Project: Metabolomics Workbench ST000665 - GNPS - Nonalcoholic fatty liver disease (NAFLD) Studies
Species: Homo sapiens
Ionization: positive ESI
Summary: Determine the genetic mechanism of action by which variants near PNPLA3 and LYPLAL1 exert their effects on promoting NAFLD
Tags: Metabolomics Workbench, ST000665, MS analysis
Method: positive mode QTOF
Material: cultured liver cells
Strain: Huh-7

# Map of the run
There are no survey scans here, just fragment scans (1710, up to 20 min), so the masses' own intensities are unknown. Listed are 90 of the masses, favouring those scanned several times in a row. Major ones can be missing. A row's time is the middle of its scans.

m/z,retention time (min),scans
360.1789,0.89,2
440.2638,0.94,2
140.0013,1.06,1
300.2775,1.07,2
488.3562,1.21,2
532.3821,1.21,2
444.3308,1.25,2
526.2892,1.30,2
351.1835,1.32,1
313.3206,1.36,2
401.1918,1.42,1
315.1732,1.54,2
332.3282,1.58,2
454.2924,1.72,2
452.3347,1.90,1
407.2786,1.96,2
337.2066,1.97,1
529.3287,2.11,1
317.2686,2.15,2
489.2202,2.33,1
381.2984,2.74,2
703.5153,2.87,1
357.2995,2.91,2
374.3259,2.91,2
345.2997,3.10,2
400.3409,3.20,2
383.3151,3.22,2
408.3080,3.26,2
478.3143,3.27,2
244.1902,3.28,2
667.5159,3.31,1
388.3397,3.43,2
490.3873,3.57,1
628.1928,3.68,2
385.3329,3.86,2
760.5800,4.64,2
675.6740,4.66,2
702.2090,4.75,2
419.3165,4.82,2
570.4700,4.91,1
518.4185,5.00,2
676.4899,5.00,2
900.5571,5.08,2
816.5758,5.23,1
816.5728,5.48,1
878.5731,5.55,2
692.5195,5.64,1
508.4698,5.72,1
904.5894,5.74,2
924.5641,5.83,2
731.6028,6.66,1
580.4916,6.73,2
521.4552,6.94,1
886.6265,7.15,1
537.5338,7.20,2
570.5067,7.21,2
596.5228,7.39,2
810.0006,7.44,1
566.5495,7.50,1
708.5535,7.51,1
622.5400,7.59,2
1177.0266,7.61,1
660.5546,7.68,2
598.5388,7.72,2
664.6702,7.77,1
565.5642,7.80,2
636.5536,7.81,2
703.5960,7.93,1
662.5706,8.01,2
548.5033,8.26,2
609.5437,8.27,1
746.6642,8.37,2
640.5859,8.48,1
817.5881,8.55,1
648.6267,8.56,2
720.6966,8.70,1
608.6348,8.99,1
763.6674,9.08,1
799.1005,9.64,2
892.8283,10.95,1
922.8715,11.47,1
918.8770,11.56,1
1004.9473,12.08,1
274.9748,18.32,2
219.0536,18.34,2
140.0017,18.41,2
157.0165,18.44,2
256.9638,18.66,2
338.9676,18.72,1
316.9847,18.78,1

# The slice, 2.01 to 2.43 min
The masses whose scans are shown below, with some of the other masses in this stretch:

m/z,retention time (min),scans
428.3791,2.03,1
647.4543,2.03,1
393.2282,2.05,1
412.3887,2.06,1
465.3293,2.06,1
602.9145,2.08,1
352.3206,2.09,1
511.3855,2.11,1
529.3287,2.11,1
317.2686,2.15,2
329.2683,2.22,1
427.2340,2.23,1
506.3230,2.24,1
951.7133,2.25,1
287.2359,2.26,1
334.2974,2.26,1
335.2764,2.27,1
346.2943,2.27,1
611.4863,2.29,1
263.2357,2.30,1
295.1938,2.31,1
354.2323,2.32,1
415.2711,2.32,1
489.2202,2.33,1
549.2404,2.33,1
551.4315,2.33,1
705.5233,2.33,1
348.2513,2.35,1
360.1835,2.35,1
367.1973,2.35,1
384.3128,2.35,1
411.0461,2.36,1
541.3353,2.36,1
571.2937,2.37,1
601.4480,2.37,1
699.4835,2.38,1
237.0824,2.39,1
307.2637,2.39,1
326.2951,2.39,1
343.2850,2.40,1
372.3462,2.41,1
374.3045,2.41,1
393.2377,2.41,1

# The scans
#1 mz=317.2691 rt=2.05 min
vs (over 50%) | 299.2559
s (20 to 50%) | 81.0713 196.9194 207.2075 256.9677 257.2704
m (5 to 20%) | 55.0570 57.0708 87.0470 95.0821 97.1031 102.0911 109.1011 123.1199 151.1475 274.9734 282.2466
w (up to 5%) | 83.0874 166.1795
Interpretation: Likely formula C18H36O4 ([M+H]+, ion C18H37O4+).

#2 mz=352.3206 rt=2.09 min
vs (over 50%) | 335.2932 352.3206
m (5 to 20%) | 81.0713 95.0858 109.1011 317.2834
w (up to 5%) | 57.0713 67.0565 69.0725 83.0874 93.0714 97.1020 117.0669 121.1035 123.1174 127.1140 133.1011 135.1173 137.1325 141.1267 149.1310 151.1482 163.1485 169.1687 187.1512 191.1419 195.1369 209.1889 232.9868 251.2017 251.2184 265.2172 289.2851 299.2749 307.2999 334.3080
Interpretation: Composition C22H42NO2+; not identified further. Confidence 0.99.
Annotated peaks:
  95.0858 C7H11+
  109.1011 C8H13+
  123.1174 C9H15+
  137.1325 C10H17+
  195.1369 C12H19O2+ (loss of C10H23N)
  209.1889 C14H25O+ (loss of C8H17NO)
  317.2834 C22H37O+ (loss of H2O + NH3)
  334.3080 C22H40NO+ (loss of H2O)
  335.2932 C22H39O2+ (loss of NH3)
  352.3206 C22H42NO2+ precursor

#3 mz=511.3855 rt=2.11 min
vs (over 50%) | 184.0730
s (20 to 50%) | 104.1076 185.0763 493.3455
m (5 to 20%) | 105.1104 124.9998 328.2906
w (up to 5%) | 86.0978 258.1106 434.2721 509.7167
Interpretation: Likely formula C25H52NO6P ([M+NH4]+, ion C25H56N2O6P+). Confidence 0.75.
Annotated peaks:
  104.1076 C5H14NO+
  124.9998 C2H6O4P+
  184.0730 C5H15NO4P+

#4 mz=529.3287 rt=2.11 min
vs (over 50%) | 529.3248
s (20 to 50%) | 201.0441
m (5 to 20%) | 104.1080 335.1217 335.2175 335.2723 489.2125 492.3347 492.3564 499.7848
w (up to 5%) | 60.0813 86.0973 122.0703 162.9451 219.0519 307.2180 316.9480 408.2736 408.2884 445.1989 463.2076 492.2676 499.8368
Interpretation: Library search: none. Formula: undetermined. Low-mass fragments fit 104.1080 C5H14NO+, 86.0973 C5H12N+. Commonly read as 104.1080 (choline), though other structures fit.

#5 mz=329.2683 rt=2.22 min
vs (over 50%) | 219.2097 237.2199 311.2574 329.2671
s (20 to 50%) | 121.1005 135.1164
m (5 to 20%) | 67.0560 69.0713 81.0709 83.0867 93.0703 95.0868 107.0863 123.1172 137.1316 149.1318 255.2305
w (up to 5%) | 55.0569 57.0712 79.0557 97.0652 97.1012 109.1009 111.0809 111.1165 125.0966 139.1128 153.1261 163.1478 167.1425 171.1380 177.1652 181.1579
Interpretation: Composition C19H37O4+; not identified further. Confidence 1.00.
Annotated peaks:
  81.0709 C6H9+
  93.0703 C7H9+
  97.0652 C6H9O+
  97.1012 C7H13+
  107.0863 C8H11+
  109.1009 C8H13+
  121.1005 C9H13+
  123.1172 C9H15+
  135.1164 C10H15+
  137.1316 C10H17+ (loss of C9H20O4)
  149.1318 C11H17+
  163.1478 C12H19+
  219.2097 C16H27+
  237.2199 C16H29O+ (loss of C3H8O3)
  255.2305 C16H31O2+ (loss of C3H6O2)
  311.2574 C19H35O3+ (loss of H2O)
  329.2671 C19H37O4+ precursor

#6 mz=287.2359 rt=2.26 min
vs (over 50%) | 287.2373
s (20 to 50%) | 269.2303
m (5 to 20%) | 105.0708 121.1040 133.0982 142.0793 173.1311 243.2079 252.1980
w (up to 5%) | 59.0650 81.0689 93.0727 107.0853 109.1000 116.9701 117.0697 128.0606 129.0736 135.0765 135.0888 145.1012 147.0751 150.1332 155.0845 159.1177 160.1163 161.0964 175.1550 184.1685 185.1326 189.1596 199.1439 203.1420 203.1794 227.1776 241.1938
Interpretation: Composition C20H31O+; not identified further. Possibly formed in the source.

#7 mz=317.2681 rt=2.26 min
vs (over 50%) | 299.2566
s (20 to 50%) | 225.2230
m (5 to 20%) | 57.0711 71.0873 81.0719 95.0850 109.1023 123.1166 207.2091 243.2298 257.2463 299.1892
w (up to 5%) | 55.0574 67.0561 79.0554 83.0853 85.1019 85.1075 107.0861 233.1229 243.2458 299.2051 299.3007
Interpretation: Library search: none. Formula: undetermined. Low-mass fragments fit 109.1023 C8H13+, 95.0850 C7H11+.

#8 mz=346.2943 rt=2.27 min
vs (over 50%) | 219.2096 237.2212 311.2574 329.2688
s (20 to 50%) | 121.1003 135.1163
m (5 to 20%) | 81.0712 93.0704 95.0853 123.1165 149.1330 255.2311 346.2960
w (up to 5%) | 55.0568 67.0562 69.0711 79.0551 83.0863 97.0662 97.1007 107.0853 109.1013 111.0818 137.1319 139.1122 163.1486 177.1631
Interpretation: Likely formula C19H36O4 ([M+NH4]+, ion C19H40NO4+). Confidence 0.98.
Annotated peaks:
  83.0863 C6H11+
  93.0704 C7H9+
  95.0853 C7H11+
  107.0853 C8H11+
  121.1003 C9H13+
  123.1165 C9H15+
  135.1163 C10H15+
  137.1319 C10H17+
  149.1330 C11H17+
  163.1486 C12H19+
  219.2096 C16H27+
  237.2212 C16H29O+
  255.2311 C16H31O2+ (loss of C3H9NO2)
  311.2574 C19H35O3+ (loss of H2O + NH3)
  329.2688 C19H37O4+ (loss of NH3)
  346.2960 C19H40NO4+ precursor

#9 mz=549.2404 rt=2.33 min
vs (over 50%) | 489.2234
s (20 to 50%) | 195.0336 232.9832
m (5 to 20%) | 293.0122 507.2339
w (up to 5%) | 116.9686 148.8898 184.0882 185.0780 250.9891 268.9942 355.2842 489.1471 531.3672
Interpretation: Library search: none. Formula: undetermined. Neutral losses: C2H2O to 507.2339, C2H4O2 to 489.2234.

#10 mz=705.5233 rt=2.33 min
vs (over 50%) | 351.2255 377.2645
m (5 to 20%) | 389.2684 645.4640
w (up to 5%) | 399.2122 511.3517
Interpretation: Ion formula probably C40H74NaO8+. A better scan would help confirm this.

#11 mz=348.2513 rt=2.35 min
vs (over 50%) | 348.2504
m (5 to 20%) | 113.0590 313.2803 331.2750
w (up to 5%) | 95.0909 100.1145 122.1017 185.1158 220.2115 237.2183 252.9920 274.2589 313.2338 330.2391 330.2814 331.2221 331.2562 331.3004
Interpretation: Ion formula probably C21H34NO3+.

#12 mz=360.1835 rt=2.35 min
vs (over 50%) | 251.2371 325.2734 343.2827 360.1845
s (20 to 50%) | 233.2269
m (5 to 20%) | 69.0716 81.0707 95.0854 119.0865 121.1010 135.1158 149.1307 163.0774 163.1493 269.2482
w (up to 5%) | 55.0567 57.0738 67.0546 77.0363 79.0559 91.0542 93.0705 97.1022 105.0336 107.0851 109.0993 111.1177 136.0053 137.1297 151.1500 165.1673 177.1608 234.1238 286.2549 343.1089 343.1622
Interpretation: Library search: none. Formula: undetermined. Low-mass fragments fit 121.1010 C9H13+, 119.0865 C9H11+, 95.0854 C7H11+, 81.0707 C6H9+.

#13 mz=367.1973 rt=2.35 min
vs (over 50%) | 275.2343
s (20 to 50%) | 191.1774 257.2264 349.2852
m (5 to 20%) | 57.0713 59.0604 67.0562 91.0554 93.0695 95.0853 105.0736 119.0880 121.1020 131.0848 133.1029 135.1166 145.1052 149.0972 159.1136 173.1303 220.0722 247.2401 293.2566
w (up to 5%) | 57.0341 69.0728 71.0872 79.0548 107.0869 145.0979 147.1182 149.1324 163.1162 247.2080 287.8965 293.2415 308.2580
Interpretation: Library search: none. Formula: undetermined. Low-mass fragments fit 149.0972 C10H13O+, 135.1166 C10H15+, 121.1020 C9H13+, 95.0853 C7H11+, 93.0695 C7H9+, 59.0604 C2H7N2+.

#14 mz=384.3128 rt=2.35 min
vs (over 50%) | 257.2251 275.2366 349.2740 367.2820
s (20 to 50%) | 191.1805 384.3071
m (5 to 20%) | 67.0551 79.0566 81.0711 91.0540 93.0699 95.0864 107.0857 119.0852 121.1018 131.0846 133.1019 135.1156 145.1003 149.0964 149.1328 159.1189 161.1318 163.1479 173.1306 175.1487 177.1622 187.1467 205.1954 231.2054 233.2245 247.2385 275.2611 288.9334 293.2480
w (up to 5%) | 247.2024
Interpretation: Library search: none. Formula: undetermined. Low-mass fragments fit 163.1479 C12H19+, 161.1318 C12H17+, 149.1328 C11H17+, 133.1019 C10H13+, 121.1018 C9H13+, 119.0852 C9H11+, 107.0857 C8H11+, 95.0864 C7H11+, 93.0699 C7H9+, 91.0540 C7H7+, 67.0551 C5H7+.

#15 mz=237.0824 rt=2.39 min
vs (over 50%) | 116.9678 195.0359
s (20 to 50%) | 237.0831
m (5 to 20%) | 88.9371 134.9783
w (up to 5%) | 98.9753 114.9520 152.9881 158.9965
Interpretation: Reads as inorganic or metal-containing ion. Confidence 0.93.

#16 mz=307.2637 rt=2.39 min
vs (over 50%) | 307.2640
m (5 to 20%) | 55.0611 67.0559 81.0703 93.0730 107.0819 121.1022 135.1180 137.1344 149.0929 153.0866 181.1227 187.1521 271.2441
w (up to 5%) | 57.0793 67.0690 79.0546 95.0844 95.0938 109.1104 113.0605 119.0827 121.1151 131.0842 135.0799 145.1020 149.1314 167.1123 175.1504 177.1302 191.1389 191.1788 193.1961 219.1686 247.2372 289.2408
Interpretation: Composition C20H35O2+; not identified further.

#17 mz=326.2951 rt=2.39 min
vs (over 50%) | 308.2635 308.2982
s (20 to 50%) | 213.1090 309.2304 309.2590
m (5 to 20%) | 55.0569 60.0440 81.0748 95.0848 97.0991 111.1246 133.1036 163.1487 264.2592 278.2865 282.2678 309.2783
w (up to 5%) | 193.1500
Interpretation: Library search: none. Formula: undetermined. Low-mass fragments fit 60.0440 C2H6NO+.

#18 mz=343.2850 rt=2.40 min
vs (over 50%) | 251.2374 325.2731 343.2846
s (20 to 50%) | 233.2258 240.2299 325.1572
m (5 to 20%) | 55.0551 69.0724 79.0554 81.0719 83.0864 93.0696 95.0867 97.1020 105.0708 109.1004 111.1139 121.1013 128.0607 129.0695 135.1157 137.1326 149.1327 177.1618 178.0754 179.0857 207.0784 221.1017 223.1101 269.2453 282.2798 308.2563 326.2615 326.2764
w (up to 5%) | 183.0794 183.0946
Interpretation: Likely formula C20H38O4 ([M+H]+, ion C20H39O4+). Confidence 0.91.
Annotated peaks:
  55.0551 C4H7+
  79.0554 C6H7+
  83.0864 C6H11+
  93.0696 C7H9+
  97.1020 C7H13+
  105.0708 C8H9+
  109.1004 C8H13+
  121.1013 C9H13+
  129.0695 C10H9+
  135.1157 C10H15+
  137.1326 C10H17+
  149.1327 C11H17+
  233.2258 C17H29+
  251.2374 C17H31O+ (loss of C3H8O3)
  325.2731 C20H37O3+ (loss of H2O)
  343.2846 C20H39O4+ precursor

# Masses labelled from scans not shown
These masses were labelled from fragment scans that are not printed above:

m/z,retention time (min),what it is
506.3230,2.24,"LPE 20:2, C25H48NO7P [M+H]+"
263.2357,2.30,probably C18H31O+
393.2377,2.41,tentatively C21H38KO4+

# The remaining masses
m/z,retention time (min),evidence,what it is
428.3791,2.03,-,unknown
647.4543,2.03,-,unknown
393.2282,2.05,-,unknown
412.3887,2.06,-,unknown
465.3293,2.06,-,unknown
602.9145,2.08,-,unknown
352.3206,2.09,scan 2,C22H42NO2+
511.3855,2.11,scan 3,probably C25H52NO6P [M+NH4]+
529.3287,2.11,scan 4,unknown
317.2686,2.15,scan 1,probably C18H36O4 [M+H]+
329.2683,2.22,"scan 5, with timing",probably [M+H]+ of the molecule that gives 346.2943 (C19H36O4)
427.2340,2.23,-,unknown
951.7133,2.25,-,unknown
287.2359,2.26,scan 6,probably C20H31O+
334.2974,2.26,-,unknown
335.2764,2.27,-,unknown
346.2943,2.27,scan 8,probably C19H36O4 [M+NH4]+
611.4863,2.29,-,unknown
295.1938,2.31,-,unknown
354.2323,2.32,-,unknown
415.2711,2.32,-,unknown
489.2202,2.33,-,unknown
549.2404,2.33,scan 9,unknown
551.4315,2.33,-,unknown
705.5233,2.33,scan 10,tentatively C40H74NaO8+
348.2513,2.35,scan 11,tentatively C21H34NO3+
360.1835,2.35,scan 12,unknown
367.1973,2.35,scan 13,unknown
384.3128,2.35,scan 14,unknown
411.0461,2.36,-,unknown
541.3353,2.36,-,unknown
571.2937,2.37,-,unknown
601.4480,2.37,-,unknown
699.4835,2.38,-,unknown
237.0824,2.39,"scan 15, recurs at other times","probably an inorganic or metal-containing ion (perhaps background, or a peak's tail)"
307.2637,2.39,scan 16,probably C20H35O2+
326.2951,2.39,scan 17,unknown
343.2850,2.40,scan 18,probably C20H38O4 [M+H]+
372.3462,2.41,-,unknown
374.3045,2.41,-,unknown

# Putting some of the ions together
- At 2.27 min, 2 masses probably come from one molecule, C19H36O4: 346.2943 [M+NH4]+ and 329.2683 [M+H]+.